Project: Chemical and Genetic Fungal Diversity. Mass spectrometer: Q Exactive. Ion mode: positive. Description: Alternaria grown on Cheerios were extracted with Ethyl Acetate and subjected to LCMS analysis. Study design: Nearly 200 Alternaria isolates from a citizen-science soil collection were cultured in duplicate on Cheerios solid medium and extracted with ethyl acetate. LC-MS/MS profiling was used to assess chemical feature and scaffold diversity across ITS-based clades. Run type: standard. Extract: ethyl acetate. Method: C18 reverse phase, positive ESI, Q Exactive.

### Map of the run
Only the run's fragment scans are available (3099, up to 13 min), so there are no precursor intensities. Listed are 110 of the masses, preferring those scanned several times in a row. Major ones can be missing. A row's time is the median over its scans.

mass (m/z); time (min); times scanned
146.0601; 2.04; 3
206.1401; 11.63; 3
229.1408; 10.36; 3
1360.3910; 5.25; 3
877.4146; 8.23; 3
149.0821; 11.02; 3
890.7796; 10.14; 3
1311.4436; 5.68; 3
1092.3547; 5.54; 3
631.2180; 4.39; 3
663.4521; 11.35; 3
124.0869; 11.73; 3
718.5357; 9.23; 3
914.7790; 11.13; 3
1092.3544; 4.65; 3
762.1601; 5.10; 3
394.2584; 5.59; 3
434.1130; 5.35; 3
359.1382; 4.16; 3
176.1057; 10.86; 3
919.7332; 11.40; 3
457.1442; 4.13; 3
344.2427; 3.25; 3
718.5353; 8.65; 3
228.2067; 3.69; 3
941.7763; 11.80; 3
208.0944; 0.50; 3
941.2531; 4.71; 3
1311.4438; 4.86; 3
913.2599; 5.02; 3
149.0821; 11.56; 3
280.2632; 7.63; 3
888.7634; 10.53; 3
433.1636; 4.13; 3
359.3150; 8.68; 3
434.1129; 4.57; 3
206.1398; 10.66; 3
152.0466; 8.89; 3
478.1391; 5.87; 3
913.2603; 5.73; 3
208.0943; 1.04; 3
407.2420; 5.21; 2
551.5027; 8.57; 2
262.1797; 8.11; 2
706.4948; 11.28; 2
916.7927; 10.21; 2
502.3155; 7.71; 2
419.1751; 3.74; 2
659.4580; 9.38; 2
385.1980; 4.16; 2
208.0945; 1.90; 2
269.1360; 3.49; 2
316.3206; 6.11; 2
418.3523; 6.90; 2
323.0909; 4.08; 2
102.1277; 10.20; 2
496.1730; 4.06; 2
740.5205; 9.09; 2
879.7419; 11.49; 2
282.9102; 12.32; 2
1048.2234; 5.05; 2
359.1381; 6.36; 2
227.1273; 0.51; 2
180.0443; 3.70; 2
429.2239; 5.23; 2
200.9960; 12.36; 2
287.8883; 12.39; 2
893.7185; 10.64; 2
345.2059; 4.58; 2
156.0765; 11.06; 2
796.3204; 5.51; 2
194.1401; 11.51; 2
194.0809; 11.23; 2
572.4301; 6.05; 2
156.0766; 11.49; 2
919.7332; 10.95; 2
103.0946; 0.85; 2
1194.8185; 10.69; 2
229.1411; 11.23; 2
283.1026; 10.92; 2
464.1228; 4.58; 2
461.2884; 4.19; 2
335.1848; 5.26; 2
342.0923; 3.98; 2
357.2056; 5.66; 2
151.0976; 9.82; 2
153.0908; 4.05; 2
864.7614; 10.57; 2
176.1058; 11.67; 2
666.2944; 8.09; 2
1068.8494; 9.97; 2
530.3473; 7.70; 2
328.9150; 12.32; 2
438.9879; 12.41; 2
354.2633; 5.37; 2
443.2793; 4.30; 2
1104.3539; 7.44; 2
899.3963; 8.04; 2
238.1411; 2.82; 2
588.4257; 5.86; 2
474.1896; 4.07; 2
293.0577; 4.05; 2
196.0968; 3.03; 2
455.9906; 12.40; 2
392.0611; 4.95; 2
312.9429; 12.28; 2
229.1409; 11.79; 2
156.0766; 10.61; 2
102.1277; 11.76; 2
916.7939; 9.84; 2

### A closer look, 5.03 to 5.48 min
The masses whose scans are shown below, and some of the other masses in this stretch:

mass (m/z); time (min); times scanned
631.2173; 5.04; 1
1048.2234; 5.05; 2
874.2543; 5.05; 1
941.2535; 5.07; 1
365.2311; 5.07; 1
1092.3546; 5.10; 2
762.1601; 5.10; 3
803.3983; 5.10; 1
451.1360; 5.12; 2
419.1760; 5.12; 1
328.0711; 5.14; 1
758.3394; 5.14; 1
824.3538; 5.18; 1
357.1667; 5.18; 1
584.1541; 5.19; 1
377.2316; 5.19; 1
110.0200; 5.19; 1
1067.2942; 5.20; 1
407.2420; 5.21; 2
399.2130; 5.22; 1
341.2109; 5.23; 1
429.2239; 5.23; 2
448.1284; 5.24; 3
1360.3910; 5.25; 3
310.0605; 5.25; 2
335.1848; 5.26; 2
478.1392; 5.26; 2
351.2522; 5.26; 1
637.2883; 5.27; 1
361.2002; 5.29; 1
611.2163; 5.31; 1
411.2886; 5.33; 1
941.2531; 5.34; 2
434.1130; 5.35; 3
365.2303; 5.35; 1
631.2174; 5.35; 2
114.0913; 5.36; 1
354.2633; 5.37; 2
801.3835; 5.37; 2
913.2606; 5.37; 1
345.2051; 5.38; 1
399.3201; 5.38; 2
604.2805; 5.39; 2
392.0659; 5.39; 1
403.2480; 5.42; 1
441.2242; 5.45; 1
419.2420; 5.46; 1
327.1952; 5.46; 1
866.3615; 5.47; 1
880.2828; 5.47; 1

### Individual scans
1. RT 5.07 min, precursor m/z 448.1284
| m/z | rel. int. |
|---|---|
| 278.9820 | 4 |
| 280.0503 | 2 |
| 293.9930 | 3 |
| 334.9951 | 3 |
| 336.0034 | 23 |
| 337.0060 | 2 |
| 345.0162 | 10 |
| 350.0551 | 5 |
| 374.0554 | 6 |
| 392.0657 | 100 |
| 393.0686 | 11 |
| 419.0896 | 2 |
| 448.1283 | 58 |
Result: Likely metal adduct ion.

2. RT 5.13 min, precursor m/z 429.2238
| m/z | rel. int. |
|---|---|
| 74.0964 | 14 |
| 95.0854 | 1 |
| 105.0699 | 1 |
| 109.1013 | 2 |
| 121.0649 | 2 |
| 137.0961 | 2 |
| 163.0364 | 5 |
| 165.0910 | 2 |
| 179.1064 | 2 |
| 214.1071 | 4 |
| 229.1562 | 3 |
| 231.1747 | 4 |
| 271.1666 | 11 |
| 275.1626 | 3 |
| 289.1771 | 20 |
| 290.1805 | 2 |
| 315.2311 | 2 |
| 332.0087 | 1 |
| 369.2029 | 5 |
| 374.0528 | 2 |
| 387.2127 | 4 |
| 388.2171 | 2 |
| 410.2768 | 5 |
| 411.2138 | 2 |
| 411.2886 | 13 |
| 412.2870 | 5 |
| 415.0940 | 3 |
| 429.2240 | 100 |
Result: Likely formula C23H34O6 ([M+Na]+, ion C23H34NaO6+).
Peak assignments:
95.0854 C7H11+
105.0699 C8H9+
109.1013 C8H13+
121.0649 C8H9O+
137.0961 C9H13O+
163.0364 C7H8NaO3+
165.0910 C10H13O2+
179.1064 C11H15O2+
229.1562 C14H22NaO+
231.1747 C16H23O+
271.1666 C16H24NaO2+
289.1771 C16H26NaO3+
315.2311 C21H31O2+
369.2029 C21H30NaO4+
387.2127 C21H32NaO5+
411.2138 C23H32NaO5+
429.2240 C23H34NaO6+ precursor

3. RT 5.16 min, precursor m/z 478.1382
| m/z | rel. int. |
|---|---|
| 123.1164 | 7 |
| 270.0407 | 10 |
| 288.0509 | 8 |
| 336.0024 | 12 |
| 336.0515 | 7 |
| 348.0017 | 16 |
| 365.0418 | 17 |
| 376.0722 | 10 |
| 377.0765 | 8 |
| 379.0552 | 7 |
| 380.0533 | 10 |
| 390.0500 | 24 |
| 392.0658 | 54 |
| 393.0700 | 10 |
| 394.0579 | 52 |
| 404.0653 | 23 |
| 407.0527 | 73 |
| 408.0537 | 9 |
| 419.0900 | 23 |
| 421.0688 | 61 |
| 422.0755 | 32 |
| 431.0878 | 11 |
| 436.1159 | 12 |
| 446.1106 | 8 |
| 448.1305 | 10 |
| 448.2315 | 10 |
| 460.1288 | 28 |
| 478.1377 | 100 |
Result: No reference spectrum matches. No formula scored well. Precursor loses H2O to 460.1288, C4H8 to 422.0755. Low-mass fragments fit 123.1164 C9H15+.

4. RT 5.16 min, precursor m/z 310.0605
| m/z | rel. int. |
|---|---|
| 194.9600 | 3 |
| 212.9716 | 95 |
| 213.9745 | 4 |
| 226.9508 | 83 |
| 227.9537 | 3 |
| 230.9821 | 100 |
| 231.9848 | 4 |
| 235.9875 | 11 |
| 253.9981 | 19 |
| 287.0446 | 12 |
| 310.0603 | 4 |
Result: Likely inorganic or metal-containing ion.

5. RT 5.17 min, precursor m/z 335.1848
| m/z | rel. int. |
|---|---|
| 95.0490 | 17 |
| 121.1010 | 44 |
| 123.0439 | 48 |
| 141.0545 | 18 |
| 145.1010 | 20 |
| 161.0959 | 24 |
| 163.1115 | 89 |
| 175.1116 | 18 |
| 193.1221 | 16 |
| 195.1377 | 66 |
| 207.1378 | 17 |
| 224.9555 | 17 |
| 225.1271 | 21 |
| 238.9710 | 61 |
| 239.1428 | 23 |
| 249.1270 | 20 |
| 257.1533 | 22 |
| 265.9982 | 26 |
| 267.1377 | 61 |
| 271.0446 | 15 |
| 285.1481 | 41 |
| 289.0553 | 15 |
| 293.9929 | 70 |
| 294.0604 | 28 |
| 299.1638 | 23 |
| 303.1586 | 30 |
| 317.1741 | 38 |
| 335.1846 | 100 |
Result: Likely formula C19H26O5 ([M+H]+, ion C19H27O5+).
Chance of each structure for C19H26O5 [M+H]+:
Methyl nortricycloalternarate, COC(=O)CCC(C)C1=CCC2(C)OC3=C(CC12)C(=O)CCC3O: 0.17
COC(=O)CCC(C)C1=CCC2(C)OC3=C(CC12)C(=O)C(O)CC3 (in silico): 0.03
other: 0.80
Peak assignments:
95.0490 C6H7O+
121.1010 C9H13+
123.0439 C7H7O2+
141.0545 C7H9O3+
145.1010 C11H13+
161.0959 C11H13O+
163.1115 C11H15O+
175.1116 C12H15O+
193.1221 C12H17O2+
195.1377 C12H19O2+
207.1378 C13H19O2+
225.1271 C16H17O+
239.1428 C17H19O+
249.1270 C18H17O+
257.1533 C17H21O2+
267.1377 C18H19O2+
285.1481 C18H21O3+
299.1638 C19H23O3+
303.1586 C18H23O4+
317.1741 C19H25O4+
335.1846 C19H27O5+ precursor

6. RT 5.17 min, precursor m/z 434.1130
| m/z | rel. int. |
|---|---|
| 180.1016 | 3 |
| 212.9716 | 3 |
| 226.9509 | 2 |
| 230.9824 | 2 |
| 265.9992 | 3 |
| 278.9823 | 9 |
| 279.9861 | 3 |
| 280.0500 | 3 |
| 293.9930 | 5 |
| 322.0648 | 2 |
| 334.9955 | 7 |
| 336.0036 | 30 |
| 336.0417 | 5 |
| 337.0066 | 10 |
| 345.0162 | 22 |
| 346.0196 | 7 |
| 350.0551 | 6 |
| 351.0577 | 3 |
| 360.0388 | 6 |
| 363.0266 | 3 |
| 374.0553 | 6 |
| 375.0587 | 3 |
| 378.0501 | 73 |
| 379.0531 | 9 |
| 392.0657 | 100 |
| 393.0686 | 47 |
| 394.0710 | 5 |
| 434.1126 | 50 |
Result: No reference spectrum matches. No formula scored well. Precursor loses C3H6 to 392.0657, C4H8 to 378.0501.

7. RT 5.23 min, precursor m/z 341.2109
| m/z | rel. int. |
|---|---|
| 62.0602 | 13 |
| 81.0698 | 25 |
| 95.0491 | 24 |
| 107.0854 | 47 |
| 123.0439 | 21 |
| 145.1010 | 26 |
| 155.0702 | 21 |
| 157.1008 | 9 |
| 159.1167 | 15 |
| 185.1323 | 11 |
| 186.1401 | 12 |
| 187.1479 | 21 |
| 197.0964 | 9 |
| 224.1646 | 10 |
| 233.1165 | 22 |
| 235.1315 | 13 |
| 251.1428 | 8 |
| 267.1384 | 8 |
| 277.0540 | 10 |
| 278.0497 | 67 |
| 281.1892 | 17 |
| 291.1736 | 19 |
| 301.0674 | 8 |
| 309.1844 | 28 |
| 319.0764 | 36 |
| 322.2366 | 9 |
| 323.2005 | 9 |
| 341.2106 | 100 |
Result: The ion is C22H29O3+.
Peak assignments:
81.0698 C6H9+
95.0491 C6H7O+
107.0854 C8H11+
123.0439 C7H7O2+
145.1010 C11H13+
155.0702 C8H11O3+
157.1008 C12H13+
159.1167 C12H15+
185.1323 C14H17+
186.1401 C14H18+•
187.1479 C14H19+
197.0964 C14H13O+
233.1165 C14H17O3+
251.1428 C18H19O+
267.1384 C18H19O2+
281.1892 C20H25O+
291.1736 C21H23O+
309.1844 C21H25O2+
323.2005 C22H27O2+
341.2106 C22H29O3+ precursor

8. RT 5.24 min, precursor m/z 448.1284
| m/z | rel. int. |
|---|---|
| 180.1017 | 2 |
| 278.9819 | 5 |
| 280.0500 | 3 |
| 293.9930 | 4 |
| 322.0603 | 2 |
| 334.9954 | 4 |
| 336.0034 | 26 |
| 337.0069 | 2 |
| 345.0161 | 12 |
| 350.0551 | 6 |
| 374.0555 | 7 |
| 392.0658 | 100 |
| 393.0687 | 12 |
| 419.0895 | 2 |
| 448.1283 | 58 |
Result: Likely metal adduct ion.

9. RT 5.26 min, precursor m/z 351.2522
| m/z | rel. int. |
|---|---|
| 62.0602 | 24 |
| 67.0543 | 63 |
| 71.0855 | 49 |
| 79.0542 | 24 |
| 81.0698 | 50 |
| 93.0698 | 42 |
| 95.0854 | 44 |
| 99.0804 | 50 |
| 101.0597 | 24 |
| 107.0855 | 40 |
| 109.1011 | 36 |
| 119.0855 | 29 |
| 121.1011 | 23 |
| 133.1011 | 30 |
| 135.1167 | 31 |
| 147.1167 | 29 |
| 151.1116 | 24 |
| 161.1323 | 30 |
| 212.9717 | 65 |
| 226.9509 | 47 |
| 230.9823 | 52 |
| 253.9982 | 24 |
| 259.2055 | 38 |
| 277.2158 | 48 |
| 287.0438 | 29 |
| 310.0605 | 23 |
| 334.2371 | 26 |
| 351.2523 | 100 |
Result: Likely formula C21H34O4 ([M+H]+, ion C21H35O4+).
Peak assignments:
67.0543 C5H7+
71.0855 C5H11+
79.0542 C6H7+
81.0698 C6H9+
93.0698 C7H9+
95.0854 C7H11+
99.0804 C6H11O+
101.0597 C5H9O2+
107.0855 C8H11+
109.1011 C8H13+
119.0855 C9H11+
121.1011 C9H13+
133.1011 C10H13+
135.1167 C10H15+
147.1167 C11H15+
151.1116 C10H15O+
161.1323 C12H17+
259.2055 C18H27O+
277.2158 C18H29O2+
351.2523 C21H35O4+ precursor

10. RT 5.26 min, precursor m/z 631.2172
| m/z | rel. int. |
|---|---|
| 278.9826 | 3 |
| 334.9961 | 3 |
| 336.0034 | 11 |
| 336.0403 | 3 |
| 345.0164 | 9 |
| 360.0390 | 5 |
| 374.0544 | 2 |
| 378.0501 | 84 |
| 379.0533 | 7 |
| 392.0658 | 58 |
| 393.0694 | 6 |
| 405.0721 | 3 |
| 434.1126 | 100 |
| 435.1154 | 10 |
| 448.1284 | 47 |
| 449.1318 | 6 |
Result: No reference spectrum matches. No formula scored well.

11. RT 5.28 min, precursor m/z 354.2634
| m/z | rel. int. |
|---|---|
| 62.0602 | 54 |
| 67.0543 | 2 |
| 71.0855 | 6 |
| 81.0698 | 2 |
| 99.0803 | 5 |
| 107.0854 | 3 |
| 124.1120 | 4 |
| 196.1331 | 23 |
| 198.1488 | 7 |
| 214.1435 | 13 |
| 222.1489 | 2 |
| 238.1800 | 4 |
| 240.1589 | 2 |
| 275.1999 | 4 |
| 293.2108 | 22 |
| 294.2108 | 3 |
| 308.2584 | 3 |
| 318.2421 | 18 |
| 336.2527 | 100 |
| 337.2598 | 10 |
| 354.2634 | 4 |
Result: Tentatively the lipid NAE 18:3;O2 (C20H35NO4, [M+H]+).
Peak assignments:
62.0602 C2H8NO+
71.0855 C5H11+
99.0803 C6H11O+
196.1331 C11H18NO2+
198.1488 C11H20NO2+
214.1435 C11H20NO3+
238.1800 C14H24NO2+
275.1999 C18H27O2+
293.2108 C18H29O3+
318.2421 C20H32NO2+
336.2527 C20H34NO3+
337.2598 C20H35NO3+•
354.2634 C20H36NO4+ precursor

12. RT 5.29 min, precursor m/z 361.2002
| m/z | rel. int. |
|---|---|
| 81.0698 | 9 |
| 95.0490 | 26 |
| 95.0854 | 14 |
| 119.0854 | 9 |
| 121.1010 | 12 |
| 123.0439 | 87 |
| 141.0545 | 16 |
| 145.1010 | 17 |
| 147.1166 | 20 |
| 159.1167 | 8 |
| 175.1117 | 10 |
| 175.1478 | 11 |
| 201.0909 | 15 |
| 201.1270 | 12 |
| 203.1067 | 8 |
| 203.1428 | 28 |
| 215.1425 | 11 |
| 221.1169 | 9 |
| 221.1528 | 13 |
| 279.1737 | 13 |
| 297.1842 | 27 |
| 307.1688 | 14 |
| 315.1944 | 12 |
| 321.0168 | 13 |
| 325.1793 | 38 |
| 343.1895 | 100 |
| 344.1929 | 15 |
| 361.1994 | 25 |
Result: The ion is C21H29O5+. Likely class: Prenol lipids.
Peak assignments:
81.0698 C6H9+
95.0490 C6H7O+
95.0854 C7H11+
119.0854 C9H11+
121.1010 C9H13+
123.0439 C7H7O2+
141.0545 C7H9O3+
145.1010 C11H13+
147.1166 C11H15+
159.1167 C12H15+
175.1117 C12H15O+
175.1478 C13H19+
201.0909 C13H13O2+
201.1270 C14H17O+
203.1067 C13H15O2+
203.1428 C14H19O+
215.1425 C15H19O+
221.1169 C13H17O3+
221.1528 C14H21O2+
279.1737 C20H23O+
297.1842 C20H25O2+
307.1688 C21H23O2+
315.1944 C20H27O3+
325.1793 C21H25O3+
343.1895 C21H27O4+
361.1994 C21H29O5+ precursor

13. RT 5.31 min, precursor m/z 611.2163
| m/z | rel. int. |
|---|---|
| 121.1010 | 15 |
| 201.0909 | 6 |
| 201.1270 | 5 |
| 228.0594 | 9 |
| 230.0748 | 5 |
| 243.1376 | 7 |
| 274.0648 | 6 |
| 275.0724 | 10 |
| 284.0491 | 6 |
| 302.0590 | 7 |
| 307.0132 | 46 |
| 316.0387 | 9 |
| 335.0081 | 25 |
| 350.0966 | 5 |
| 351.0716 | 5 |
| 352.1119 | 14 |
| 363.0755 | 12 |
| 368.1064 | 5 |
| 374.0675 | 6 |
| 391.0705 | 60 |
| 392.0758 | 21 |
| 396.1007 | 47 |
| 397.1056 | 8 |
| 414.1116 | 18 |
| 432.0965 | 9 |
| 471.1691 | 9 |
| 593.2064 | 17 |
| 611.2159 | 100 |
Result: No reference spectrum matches. No formula scored well. Precursor loses H2O to 593.2064. Low-mass fragments fit 121.1010 C9H13+.

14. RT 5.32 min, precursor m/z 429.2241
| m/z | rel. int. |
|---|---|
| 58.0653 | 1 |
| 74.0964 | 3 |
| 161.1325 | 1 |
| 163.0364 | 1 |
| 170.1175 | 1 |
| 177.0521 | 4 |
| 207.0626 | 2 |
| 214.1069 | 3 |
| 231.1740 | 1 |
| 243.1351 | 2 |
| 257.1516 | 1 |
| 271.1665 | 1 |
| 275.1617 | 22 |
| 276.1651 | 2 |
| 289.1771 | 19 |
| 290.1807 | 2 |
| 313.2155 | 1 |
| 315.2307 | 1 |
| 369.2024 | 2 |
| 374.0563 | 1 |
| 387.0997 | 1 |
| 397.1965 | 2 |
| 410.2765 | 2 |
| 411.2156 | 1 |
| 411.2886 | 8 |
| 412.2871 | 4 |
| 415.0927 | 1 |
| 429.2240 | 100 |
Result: Best ion formula, uncertain: C23H34NaO6+. This scan alone may not settle the call.
Peak assignments:
163.0364 C7H8NaO3+
177.0521 C8H10NaO3+
207.0626 C9H12NaO4+
231.1740 C16H23O+
243.1351 C14H20NaO2+
257.1516 C15H22NaO2+
271.1665 C16H24NaO2+
275.1617 C15H24NaO3+
289.1771 C16H26NaO3+
313.2155 C21H29O2+
315.2307 C21H31O2+
369.2024 C21H30NaO4+
429.2240 C23H34NaO6+ precursor

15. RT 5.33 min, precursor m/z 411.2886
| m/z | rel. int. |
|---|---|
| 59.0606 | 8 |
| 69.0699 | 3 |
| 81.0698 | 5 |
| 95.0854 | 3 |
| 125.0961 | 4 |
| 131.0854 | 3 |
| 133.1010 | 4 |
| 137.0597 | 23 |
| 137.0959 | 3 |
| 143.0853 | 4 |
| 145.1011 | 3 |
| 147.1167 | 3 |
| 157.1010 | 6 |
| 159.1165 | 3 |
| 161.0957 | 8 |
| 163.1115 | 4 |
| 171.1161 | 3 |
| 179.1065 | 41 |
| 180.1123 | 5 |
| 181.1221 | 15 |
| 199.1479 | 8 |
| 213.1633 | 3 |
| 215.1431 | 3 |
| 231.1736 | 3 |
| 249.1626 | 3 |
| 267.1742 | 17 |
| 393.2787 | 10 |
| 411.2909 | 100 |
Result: The ion is C27H39O3+.
Peak assignments:
69.0699 C5H9+
81.0698 C6H9+
95.0854 C7H11+
125.0961 C8H13O+
131.0854 C10H11+
133.1010 C10H13+
137.0597 C8H9O2+
137.0959 C9H13O+
143.0853 C11H11+
145.1011 C11H13+
147.1167 C11H15+
157.1010 C12H13+
159.1165 C12H15+
161.0957 C11H13O+
163.1115 C11H15O+
171.1161 C13H15+
179.1065 C11H15O2+
181.1221 C11H17O2+
199.1479 C15H19+
213.1633 C16H21+
215.1431 C15H19O+
231.1736 C16H23O+
249.1626 C19H21+
267.1742 C19H23O+
393.2787 C27H37O2+
411.2909 C27H39O3+ precursor

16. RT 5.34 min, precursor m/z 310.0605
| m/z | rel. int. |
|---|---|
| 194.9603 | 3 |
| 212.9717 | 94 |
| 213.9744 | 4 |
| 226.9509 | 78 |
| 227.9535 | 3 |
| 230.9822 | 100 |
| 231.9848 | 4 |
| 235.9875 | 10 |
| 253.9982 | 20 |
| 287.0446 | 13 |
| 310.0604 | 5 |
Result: Likely inorganic or metal-containing ion.

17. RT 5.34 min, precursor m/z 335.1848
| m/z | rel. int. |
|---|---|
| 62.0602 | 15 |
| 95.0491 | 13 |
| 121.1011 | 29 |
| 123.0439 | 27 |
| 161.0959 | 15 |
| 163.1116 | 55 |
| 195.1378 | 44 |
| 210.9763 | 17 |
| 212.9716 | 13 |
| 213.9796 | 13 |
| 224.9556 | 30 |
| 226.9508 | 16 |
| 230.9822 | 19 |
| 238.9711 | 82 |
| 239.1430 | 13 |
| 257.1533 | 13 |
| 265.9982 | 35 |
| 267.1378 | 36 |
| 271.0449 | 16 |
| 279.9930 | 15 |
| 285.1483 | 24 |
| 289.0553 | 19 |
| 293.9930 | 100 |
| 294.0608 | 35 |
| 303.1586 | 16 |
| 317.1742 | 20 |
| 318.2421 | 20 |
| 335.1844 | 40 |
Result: Best ion formula, uncertain: C19H27O5+. This scan alone may not settle the call. Much of the strong signal is not assigned to this ion.

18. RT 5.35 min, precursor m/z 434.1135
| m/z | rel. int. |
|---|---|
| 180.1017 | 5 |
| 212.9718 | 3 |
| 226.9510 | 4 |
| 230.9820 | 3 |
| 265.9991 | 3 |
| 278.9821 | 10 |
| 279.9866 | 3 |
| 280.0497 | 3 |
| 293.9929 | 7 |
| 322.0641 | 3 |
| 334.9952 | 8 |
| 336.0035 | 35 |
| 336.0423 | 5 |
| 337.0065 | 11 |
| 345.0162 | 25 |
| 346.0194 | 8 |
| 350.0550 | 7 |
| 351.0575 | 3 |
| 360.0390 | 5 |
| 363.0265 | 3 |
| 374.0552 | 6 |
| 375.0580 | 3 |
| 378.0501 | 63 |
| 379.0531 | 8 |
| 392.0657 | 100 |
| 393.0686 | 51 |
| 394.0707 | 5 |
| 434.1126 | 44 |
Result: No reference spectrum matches. No formula scored well. Precursor loses C3H6 to 392.0657, C4H8 to 378.0501.

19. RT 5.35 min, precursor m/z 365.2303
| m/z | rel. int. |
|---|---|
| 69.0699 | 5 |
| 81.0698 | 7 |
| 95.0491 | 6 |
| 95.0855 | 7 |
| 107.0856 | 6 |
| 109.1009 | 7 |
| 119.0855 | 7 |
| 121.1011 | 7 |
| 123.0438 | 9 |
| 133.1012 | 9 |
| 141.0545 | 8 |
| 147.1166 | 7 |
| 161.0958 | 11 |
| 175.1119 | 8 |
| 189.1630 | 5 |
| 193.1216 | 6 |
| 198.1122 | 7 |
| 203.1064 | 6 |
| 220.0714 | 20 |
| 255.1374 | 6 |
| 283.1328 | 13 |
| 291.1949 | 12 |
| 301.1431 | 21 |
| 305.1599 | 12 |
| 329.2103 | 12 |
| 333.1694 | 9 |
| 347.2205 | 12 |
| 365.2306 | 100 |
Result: Likely formula C21H32O5 ([M+H]+, ion C21H33O5+). This scan alone may not settle the call.
Peak assignments:
69.0699 C5H9+
81.0698 C6H9+
95.0491 C6H7O+
95.0855 C7H11+
107.0856 C8H11+
109.1009 C8H13+
119.0855 C9H11+
121.1011 C9H13+
123.0438 C7H7O2+
133.1012 C10H13+
141.0545 C7H9O3+
147.1166 C11H15+
161.0958 C11H13O+
175.1119 C12H15O+
189.1630 C14H21+
193.1216 C12H17O2+
203.1064 C13H15O2+
291.1949 C18H27O3+
329.2103 C21H29O3+
347.2205 C21H31O4+
365.2306 C21H33O5+ precursor

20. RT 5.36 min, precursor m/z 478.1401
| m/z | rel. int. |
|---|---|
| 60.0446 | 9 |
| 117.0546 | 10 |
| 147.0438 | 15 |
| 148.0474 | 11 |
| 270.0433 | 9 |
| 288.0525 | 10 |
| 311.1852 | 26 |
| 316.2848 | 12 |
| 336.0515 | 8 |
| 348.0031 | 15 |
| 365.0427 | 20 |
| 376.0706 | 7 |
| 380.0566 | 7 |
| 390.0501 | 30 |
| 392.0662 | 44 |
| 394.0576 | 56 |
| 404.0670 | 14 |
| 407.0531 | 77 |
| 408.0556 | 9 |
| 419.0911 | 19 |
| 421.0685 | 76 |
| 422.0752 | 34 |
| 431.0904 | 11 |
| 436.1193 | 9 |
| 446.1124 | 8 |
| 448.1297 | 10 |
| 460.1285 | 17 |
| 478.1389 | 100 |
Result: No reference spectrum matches. Ranked ion formulas (unconfirmed): C28H20N3O5+, score 0.13. Precursor loses H2O to 460.1285, CH2O to 448.1297. Low-mass fragments fit 117.0546 C5H9O3+, 60.0446 C2H6NO+.

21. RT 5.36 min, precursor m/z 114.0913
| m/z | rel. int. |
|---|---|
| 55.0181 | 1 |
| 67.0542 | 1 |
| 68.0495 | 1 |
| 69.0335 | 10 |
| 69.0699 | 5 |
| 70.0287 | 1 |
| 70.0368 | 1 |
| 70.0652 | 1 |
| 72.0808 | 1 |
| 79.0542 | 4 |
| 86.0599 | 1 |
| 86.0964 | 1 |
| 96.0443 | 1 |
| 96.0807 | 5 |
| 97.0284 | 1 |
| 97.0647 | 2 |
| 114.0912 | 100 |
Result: The ion is C6H12NO+.
Peak assignments:
55.0181 C3H3O+
67.0542 C5H7+
68.0495 C4H6N+
69.0335 C4H5O+
69.0699 C5H9+
70.0287 C3H4NO+
70.0652 C4H8N+
72.0808 C4H10N+
79.0542 C6H7+
86.0599 C4H8NO+
86.0964 C5H12N+
96.0807 C6H10N+
97.0647 C6H9O+
114.0912 C6H12NO+ precursor

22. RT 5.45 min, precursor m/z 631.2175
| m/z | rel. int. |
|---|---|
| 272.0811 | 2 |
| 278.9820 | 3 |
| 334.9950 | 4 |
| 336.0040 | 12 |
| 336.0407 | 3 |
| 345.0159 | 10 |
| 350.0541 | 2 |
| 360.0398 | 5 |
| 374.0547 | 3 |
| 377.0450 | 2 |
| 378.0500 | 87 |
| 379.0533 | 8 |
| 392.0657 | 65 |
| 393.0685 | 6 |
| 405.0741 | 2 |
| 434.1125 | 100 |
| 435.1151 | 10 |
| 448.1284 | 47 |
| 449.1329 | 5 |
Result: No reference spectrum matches. No formula scored well.

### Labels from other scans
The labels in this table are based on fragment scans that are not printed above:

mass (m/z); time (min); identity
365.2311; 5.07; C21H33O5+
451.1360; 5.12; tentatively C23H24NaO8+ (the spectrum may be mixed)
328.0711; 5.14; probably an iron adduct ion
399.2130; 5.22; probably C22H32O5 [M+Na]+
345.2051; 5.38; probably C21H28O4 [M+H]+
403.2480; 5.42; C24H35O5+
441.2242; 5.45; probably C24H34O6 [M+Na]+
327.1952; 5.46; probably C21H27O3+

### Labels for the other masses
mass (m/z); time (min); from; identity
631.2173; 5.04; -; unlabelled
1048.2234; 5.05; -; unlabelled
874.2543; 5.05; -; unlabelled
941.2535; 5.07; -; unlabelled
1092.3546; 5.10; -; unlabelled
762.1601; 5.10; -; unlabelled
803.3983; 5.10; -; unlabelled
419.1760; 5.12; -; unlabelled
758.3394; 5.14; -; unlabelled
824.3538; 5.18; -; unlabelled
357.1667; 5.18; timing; probably [M+Na]+ of the molecule that gives 335.1848 (C19H26O5)
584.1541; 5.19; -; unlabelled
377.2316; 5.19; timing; probably [M+H]+ of the molecule that gives 399.2130 (C22H32O5)
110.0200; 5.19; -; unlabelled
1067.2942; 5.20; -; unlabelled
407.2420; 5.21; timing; probably [M+H]+ of the molecule that gives 429.2239 (C23H34O6)
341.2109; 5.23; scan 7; C22H29O3+
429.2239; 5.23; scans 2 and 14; probably C23H34O6 [M+Na]+
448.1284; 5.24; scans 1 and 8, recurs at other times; probably a metal adduct ion (perhaps background, or a peak's tail)
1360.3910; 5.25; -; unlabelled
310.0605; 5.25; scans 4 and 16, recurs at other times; probably an inorganic or metal-containing ion (perhaps background, or a peak's tail)
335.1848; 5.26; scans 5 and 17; probably C19H26O5 [M+H]+
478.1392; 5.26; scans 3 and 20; unlabelled
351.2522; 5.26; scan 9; probably C21H34O4 [M+H]+
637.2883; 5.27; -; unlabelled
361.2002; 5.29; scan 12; C21H29O5+
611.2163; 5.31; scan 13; unlabelled
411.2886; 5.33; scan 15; C27H39O3+
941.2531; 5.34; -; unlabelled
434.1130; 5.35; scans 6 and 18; unlabelled
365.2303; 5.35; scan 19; probably C21H32O5 [M+H]+
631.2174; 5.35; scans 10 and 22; unlabelled
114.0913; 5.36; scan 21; C6H12NO+
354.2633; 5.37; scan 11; tentatively NAE 18:3;O2, C20H35NO4 [M+H]+
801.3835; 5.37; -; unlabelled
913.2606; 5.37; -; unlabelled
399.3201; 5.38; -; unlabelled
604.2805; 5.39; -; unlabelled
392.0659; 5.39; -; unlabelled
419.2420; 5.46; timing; probably [M+H]+ of the molecule that gives 441.2242 (C24H34O6)
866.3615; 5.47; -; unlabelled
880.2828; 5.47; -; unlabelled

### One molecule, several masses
- At 5.22 min, 2 masses probably come from one molecule, C22H32O5: 399.2130 [M+Na]+ and 377.2316 [M+H]+.
- At 5.23 min, 2 masses probably come from one molecule, C23H34O6: 429.2239 [M+Na]+ and 407.2420 [M+H]+.
- At 5.26 min, 2 masses probably come from one molecule, C19H26O5: 335.1848 [M+H]+ and 357.1667 [M+Na]+.
- At 5.45 min, 2 masses probably come from one molecule, C24H34O6: 441.2242 [M+Na]+ and 419.2420 [M+H]+.